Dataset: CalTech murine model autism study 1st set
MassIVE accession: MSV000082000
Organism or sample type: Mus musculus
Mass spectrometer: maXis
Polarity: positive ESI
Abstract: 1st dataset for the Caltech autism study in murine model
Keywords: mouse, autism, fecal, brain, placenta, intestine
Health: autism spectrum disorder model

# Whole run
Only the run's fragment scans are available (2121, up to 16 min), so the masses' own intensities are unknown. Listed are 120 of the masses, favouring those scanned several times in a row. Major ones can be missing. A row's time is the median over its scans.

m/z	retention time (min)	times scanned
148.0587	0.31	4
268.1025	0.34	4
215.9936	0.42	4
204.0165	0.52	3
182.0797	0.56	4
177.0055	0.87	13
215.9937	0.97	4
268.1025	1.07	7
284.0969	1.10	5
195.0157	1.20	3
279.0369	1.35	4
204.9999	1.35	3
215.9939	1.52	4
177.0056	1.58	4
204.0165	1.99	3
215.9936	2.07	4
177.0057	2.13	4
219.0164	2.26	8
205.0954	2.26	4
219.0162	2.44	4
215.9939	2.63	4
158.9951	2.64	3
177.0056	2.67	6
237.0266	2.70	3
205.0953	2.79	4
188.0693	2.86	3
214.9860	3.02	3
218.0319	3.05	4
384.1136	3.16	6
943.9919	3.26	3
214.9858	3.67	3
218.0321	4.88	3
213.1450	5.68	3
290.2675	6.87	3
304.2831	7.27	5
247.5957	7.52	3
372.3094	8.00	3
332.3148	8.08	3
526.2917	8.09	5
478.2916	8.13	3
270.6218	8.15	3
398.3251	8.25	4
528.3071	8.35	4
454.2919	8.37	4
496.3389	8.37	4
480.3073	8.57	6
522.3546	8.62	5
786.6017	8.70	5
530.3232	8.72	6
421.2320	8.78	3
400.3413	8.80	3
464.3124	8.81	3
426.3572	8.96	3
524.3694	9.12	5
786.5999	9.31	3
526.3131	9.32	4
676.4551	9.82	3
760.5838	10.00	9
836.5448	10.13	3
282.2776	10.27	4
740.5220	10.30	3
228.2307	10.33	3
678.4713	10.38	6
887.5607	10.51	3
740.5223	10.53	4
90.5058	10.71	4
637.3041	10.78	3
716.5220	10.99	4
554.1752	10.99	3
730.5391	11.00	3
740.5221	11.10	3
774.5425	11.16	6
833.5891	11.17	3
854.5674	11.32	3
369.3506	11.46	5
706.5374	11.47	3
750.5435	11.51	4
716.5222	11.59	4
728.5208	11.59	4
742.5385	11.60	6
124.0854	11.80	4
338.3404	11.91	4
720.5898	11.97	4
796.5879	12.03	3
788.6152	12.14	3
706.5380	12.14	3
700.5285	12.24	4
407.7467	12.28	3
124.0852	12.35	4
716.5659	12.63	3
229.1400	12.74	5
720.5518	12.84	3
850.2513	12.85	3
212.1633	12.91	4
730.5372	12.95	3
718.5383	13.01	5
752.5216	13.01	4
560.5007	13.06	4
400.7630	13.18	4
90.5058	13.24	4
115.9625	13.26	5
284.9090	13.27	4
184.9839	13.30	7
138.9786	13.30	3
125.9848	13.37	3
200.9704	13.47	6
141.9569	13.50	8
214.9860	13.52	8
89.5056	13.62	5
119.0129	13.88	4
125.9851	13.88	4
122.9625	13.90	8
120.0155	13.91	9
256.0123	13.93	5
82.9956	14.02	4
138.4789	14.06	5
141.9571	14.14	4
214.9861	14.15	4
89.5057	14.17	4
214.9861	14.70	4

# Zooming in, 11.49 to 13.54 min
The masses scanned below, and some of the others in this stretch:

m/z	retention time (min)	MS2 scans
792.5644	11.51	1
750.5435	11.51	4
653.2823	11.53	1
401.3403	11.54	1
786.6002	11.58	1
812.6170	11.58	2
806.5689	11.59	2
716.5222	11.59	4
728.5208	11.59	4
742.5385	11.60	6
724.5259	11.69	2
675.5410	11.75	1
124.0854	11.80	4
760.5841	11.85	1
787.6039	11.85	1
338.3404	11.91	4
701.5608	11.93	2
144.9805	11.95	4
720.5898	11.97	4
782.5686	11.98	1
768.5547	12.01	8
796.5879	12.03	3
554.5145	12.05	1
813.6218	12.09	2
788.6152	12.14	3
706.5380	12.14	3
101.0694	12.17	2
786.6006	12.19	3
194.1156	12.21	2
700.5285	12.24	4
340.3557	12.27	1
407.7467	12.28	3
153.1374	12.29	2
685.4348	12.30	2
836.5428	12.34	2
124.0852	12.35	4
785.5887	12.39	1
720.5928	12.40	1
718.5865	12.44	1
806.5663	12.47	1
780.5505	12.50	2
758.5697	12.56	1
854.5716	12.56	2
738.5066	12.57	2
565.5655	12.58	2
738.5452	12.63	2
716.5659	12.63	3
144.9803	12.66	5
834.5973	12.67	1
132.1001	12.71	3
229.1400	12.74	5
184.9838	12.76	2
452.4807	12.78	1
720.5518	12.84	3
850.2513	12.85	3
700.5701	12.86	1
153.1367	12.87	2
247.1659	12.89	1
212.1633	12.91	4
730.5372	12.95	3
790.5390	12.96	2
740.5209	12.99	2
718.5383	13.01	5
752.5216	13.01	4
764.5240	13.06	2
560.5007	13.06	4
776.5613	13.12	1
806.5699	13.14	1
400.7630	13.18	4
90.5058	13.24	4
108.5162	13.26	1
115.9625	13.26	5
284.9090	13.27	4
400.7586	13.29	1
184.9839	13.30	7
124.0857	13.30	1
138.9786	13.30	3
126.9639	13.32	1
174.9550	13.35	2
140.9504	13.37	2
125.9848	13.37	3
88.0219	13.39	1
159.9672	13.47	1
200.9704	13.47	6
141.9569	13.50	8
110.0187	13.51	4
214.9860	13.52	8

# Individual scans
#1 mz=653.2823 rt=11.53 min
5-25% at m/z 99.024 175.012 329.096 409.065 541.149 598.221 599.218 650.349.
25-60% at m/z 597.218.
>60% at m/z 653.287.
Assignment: Mass differences fit C4H8 to 597.218. Formula: undetermined. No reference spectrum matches.

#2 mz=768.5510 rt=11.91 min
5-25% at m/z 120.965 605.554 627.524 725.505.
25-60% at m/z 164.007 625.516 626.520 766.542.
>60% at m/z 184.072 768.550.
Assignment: Ion formula probably C43H79NO8P+. (p = 0.74).
Fragment ions:
- 768.550 = C43H79NO8P+ precursor
- 725.505 = C41H74O8P+ (C2H5N lost)
- 605.554 = C42H71NO+•
- 184.072 = C5H15NO4P+

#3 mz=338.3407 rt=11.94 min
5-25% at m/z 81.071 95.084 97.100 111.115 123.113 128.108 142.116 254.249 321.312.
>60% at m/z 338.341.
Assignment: C22H44NO+; most likely C22H43NO as [M+H]+. No structure assigned.

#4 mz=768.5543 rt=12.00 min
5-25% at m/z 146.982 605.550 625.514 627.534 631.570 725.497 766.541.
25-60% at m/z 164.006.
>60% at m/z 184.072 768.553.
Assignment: Ion formula probably C43H79NO8P+. (p = 0.87).
Fragment ions:
- 768.553 = C43H79NO8P+ precursor
- 725.497 = C40H72NO8P+•
- 627.534 = C41H71O4+ (C2H8NO4P lost)
- 605.550 = C39H73O4+ (C4H6NO4P lost)
- 184.072 = C5H15NO4P+

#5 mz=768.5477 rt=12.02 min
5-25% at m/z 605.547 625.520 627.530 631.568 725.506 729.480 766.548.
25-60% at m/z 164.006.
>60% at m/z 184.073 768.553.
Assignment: Ion formula probably C43H79NO8P+. (p = 0.85). Likely class: Glycerophospholipids. This scan alone may not settle the call.
Fragment ions:
- 725.506 = C41H74O8P+ (C2H5N lost)
- 631.568 = C41H75O4+ (C2H4NO4P lost)
- 627.530 = C41H71O4+ (C2H8NO4P lost)
- 625.520 = C41H69O4+
- 605.547 = C39H73O4+ (C4H6NO4P lost)
- 184.073 = C5H15NO4P+

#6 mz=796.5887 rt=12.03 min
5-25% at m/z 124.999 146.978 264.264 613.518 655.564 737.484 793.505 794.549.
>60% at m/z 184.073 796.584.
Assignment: Ion formula probably C45H83NO8P+. (p = 0.79).
Fragment ions:
- 796.584 = C45H83NO8P+ precursor
- 655.564 = C43H75O4+ (C2H8NO4P lost)
- 613.518 = C40H69O4+ (C5H14NO4P lost)
- 184.073 = C5H15NO4P+
- 124.999 = C2H6O4P+

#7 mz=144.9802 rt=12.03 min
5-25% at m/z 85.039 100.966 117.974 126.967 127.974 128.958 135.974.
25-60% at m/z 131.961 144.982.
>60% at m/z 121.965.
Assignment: Ion formula probably C2H7ClO3P+. This scan alone may not settle the call. Much of the strong signal is not assigned to this ion.

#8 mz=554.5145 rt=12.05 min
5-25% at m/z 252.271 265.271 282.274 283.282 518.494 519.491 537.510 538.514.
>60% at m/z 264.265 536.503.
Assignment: Mass differences fit H2O to 536.503, 2 H2O to 518.494. Formula: undetermined. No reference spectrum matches.

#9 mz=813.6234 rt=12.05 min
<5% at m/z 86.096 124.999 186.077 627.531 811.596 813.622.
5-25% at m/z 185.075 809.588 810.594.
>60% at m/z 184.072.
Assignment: Tentatively the lipid PC 38:3 (C46H86NO8P, [M+H]+). What was isolated is the M+1 isotope of that ion. (p = 0.63)

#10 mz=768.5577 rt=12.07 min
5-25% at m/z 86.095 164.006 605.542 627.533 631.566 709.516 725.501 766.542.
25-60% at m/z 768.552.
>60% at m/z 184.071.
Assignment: Ion formula probably C43H79NO8P+. (p = 0.82). Likely class: Glycerophospholipids. This scan alone may not settle the call.
Fragment ions:
- 768.552 = C43H79NO8P+ precursor
- 709.516 = C41H74O7P+ (C2H5NO lost)
- 631.566 = C41H75O4+ (C2H4NO4P lost)
- 627.533 = C41H71O4+ (C2H8NO4P lost)
- 184.071 = C5H15NO4P+
- 86.095 = C5H12N+

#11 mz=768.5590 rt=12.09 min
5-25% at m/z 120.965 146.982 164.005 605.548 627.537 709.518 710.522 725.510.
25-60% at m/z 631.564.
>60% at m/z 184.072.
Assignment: Ion formula probably C43H79NO8P+. This scan alone may not settle the call. (p = 0.78).
Fragment ions:
- 725.510 = C41H74O8P+ (C2H5N lost)
- 710.522 = C41H75O7P+•
- 709.518 = C41H74O7P+ (C2H5NO lost)
- 631.564 = C41H75O4+ (C2H4NO4P lost)
- 627.537 = C41H71O4+ (C2H8NO4P lost)
- 605.548 = C39H73O4+ (C4H6NO4P lost)
- 184.072 = C5H15NO4P+

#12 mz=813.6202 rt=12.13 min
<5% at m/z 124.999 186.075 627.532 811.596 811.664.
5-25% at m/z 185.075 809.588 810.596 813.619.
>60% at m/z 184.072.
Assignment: [M+H]+ of PC 38:3, C46H86NO8P. What was isolated is the M+1 isotope of that ion. (p = 0.91)

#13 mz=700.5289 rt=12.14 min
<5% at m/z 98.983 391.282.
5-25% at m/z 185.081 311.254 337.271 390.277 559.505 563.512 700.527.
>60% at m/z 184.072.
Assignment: Ion formula probably C39H75NO7P+. (p = 0.74).
Fragment ions:
- 700.527 = C39H75NO7P+ precursor
- 563.512 = C33H72O4P+ (C6H3NO3 lost)
- 559.505 = C37H67O3+ (C2H8NO4P lost)
- 390.277 = C20H41NO4P+
- 337.271 = C21H37O3+
- 185.081 = C9H13O4+
- 184.072 = C5H15NO4P+

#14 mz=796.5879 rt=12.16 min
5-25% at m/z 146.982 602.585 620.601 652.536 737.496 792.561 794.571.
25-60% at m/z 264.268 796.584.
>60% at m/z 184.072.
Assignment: Ion formula probably C45H83NO8P+. (p = 0.80).
Fragment ions:
- 796.584 = C45H83NO8P+ precursor
- 602.585 = C40H76NO2+ (C5H7O6P lost)
- 264.268 = C18H34N+
- 184.072 = C5H15NO4P+

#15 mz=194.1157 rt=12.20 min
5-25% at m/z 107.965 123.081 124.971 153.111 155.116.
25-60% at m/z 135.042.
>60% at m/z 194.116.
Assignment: Ion formula probably C11H16NO2+. This scan alone may not settle the call.

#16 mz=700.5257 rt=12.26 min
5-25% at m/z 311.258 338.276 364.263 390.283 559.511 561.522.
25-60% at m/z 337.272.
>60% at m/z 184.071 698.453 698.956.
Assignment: Ion formula C39H75NO7P+; adduct and structure open.

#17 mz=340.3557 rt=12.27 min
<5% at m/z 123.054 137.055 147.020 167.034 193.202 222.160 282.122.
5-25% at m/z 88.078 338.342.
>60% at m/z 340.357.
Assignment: Ion formula probably C22H46NO+. This scan alone may not settle the call.

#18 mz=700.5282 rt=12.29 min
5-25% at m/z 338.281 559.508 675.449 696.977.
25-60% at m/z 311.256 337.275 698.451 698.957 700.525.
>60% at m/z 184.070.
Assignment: Ion formula C39H75NO7P+; adduct and structure open.

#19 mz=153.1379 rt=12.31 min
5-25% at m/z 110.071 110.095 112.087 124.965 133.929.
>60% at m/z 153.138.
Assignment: Ion formula probably C9H17N2+. This scan alone may not settle the call.

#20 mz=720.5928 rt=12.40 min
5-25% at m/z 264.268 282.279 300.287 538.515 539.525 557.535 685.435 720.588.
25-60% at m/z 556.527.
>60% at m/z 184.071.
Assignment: Ion formula probably C40H83NO7P+. This scan alone may not settle the call. (p = 0.86).
Fragment ions:
- 720.588 = C40H83NO7P+ precursor
- 556.527 = C34H70NO4+ (C6H13O3P lost)
- 538.515 = C34H68NO3+ (C6H15O4P lost)
- 300.287 = C18H38NO2+
- 282.279 = C18H36NO+
- 264.268 = C18H34N+

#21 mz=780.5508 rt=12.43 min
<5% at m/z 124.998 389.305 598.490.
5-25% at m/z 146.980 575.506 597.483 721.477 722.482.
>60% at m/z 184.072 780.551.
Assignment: Ion formula probably C42H80NNaO8P+. (p = 0.62).
Fragment ions:
- 780.551 = C42H80NNaO8P+ precursor
- 721.477 = C39H71NaO8P+ (C3H9N lost)

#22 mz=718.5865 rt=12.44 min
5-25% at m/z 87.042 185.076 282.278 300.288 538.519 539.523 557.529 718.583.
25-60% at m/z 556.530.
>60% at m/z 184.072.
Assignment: Mass differences fit C6H10O5 to 556.530, C6H12O6 to 538.519. Formula: undetermined. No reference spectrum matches.

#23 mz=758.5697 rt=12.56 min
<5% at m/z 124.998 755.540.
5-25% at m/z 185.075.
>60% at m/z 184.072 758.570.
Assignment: Lipid: PC 34:2 (C42H80NO8P, [M+H]+). Only the total of carbons and double bonds is known.
Fragment ions:
- 758.570 = C42H81NO8P+ precursor
- 184.072 = C5H15NO4P+

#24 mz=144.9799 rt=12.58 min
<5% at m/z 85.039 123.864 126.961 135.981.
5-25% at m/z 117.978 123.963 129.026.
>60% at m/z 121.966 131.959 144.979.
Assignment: Reads as inorganic or metal-containing ion. (p = 0.80)

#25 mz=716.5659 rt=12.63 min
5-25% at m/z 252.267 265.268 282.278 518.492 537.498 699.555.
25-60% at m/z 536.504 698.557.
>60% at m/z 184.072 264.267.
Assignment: Mass differences fit H2O to 698.557, C6H12O6 to 536.504. Formula: undetermined. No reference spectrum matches.

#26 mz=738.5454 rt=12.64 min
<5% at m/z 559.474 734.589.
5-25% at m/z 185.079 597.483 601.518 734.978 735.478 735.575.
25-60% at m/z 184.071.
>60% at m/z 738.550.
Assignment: Formula: undetermined. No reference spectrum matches.

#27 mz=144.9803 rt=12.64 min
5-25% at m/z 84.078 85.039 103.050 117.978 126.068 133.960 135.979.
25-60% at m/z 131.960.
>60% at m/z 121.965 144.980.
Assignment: Formula: undetermined. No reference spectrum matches.

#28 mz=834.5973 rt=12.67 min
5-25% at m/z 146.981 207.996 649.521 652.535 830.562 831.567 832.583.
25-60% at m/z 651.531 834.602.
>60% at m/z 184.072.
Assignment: Probably PC 40:6, C48H84NO8P, as [M+H]+. (p = 0.89).
Fragment ions:
- 834.602 = C48H85NO8P+ precursor
- 184.072 = C5H15NO4P+

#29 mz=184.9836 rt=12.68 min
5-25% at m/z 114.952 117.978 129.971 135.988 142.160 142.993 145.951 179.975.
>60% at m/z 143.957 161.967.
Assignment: Reads as inorganic or metal-containing ion. (p = 0.80)

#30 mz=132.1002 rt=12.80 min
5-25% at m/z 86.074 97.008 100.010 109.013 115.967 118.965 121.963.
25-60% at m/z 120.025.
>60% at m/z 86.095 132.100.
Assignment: Mass differences fit CH2O2 to 86.095. Formula: undetermined. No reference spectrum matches.

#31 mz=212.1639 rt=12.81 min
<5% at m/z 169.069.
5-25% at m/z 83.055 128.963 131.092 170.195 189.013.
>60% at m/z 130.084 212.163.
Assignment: Ion formula C12H22NO2+; adduct and structure open. This scan alone may not settle the call.

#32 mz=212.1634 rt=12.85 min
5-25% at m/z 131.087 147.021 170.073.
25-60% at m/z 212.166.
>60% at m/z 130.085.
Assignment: Ion formula probably C12H22NO2+. (p = 0.50).
Fragment ions:
- 212.166 = C12H22NO2+ precursor
- 130.085 = C6H12NO2+ (C6H10 lost)

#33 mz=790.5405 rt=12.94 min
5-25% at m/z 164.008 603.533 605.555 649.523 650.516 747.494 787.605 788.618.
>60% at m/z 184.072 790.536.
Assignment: Ion formula probably C45H77NO8P+. This scan alone may not settle the call. (p = 0.51).
Fragment ions:
- 790.536 = C45H77NO8P+ precursor
- 747.494 = C43H72O8P+ (C2H5N lost)
- 605.555 = C42H71NO+•
- 603.533 = C39H71O4+ (C6H6NO4P lost)
- 184.072 = C5H15NO4P+

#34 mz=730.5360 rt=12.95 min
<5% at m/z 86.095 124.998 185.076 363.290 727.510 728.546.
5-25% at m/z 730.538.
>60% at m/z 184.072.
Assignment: Fragments are those of a phosphatidylcholine. Mass fits PC 32:2, C40H76NO8P, as [M+H]+.
Fragment ions:
- 730.538 = C40H77NO8P+ precursor
- 184.072 = C5H15NO4P+

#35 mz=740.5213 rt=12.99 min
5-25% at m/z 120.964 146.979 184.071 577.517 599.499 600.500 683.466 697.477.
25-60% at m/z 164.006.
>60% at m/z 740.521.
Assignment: Ion formula probably C39H76NNaO8P+. (p = 0.81).
Fragment ions:
- 740.521 = C39H76NNaO8P+ precursor
- 697.477 = C37H71NaO8P+ (C2H5N lost)
- 599.499 = C37H68NaO4+ (C2H8NO4P lost)

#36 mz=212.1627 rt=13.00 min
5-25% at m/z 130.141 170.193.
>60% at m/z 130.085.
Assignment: Ion formula probably C12H22NO2+. This scan alone may not settle the call. (p = 0.80).
Fragment ions:
- 130.085 = C6H12NO2+ (C6H10 lost)
Structure candidates for C12H21NO2 [M+H]+, most likely first:
- 1-(cyclohexylamino)cyclopentane-1-carboxylic acid, O=C(O)C1(NC2CCCCC2)CCCC1 (0.11)
- cyclohexyl piperidine-2-carboxylate, O=C(OC1CCCCC1)C1CCCCN1 (0.03)
- cyclohexyl piperidine-1-carboxylate, O=C(OC1CCCCC1)N1CCCCC1 (0.03)
- none of these (0.83)

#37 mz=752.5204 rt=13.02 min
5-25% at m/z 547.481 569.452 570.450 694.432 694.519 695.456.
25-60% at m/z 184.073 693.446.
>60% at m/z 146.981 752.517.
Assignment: Comes out with scan 34, and the two masses fit one molecule, C40H76NO8P, as [M+H]+ there and [M+Na]+ here. That would make the ion C40H76NNaO8P+.
Fragment ions:
- 752.517 = C40H76NNaO8P+ precursor
- 695.456 = C37H69NaO8P+ (C3H7N lost)
- 693.446 = C37H67NaO8P+ (C3H9N lost)
- 146.981 = C2H5NaO4P+

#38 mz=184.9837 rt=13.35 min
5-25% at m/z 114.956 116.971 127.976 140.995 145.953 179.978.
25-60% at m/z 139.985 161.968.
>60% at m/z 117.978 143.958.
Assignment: Reads as inorganic or metal-containing ion. (p = 0.80)

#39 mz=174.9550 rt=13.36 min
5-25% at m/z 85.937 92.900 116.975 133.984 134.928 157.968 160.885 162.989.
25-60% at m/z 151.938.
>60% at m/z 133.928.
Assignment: Reads as inorganic or metal-containing ion. This scan alone may not settle the call. (p = 0.63)

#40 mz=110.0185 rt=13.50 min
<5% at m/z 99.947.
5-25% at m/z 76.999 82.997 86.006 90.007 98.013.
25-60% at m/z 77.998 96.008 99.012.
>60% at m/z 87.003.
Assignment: Reads as inorganic or metal-containing ion. (p = 0.81)

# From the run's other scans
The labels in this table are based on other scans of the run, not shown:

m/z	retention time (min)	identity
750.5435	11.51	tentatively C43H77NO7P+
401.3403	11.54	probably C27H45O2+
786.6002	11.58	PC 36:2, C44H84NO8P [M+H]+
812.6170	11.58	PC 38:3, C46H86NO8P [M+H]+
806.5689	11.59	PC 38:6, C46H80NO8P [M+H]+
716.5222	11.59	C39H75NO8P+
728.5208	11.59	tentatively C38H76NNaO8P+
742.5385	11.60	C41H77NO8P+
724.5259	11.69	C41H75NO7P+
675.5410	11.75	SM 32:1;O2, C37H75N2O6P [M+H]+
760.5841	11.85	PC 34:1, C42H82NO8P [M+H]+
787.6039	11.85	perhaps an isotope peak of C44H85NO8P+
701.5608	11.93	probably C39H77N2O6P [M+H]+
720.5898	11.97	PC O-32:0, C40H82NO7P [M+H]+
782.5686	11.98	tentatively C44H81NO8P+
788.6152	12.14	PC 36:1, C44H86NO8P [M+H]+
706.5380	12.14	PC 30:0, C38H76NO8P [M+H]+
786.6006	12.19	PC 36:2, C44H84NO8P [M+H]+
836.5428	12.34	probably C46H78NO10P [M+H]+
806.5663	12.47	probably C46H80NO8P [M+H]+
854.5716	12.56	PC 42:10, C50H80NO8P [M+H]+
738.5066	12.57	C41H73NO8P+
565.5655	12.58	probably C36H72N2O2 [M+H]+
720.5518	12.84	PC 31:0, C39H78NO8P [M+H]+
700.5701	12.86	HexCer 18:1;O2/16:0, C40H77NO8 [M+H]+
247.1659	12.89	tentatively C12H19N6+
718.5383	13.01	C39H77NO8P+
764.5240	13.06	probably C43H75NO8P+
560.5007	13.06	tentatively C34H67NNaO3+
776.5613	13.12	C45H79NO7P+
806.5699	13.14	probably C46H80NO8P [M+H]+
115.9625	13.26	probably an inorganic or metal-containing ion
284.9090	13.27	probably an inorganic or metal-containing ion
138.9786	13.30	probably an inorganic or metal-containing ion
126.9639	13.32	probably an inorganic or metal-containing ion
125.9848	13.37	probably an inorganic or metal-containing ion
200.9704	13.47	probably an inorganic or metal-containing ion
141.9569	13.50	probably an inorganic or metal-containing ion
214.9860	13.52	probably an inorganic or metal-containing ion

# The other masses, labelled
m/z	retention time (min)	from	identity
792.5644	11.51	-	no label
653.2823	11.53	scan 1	no label
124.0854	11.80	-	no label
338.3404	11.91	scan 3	probably C22H43NO [M+H]+
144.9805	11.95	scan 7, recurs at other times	tentatively C2H7ClO3P+ (the spectrum may be mixed) (perhaps background, or a peak's tail)
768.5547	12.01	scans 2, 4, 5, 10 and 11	tentatively C43H79NO8P+
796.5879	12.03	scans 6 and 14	tentatively C45H83NO8P+
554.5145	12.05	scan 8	no label
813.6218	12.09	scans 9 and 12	perhaps an isotope peak of C46H87NO8P+
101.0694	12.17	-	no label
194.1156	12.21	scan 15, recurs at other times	tentatively C11H16NO2+ (perhaps background, or a peak's tail)
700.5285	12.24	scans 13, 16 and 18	tentatively C39H75NO7P+
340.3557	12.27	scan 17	tentatively C22H46NO+
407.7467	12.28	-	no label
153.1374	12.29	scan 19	tentatively C9H17N2+
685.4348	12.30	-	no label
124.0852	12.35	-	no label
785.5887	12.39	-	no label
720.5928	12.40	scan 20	tentatively C40H83NO7P+
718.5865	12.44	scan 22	no label
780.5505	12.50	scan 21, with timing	probably [M+Na]+ of the molecule that gives 758.5697 (PC 34:2)
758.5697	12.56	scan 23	PC 34:2, C42H80NO8P [M+H]+
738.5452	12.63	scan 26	no label
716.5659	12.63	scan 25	no label
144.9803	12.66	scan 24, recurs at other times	probably an inorganic or metal-containing ion (perhaps background, or a peak's tail)
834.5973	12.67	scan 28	likely PC 40:6, C48H84NO8P [M+H]+
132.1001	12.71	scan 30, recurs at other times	no label (perhaps background, or a peak's tail)
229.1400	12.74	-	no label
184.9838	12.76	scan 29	probably an inorganic or metal-containing ion
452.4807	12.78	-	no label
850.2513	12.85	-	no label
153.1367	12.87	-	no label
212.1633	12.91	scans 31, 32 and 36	probably C12H22NO2+
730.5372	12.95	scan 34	PC 32:2, C40H76NO8P [M+H]+
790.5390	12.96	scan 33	tentatively C45H77NO8P+
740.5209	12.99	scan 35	tentatively C39H76NNaO8P+
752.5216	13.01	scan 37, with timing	probably [M+Na]+ of the molecule that gives 730.5372 (PC 32:2)
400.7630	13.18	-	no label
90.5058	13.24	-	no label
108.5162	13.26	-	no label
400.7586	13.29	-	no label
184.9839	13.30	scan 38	probably an inorganic or metal-containing ion
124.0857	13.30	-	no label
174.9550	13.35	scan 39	probably an inorganic or metal-containing ion
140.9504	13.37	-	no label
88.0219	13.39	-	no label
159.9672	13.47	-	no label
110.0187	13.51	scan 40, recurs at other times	probably an inorganic or metal-containing ion (perhaps background, or a peak's tail)

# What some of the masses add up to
- At 12.56 min, 2 masses probably come from one molecule, PC 34:2 (C42H80NO8P): 758.5697 [M+H]+ and 780.5505 [M+Na]+.
- At 12.95 min, 2 masses probably come from one molecule, PC 32:2 (C40H76NO8P): 730.5372 [M+H]+ and 752.5216 [M+Na]+.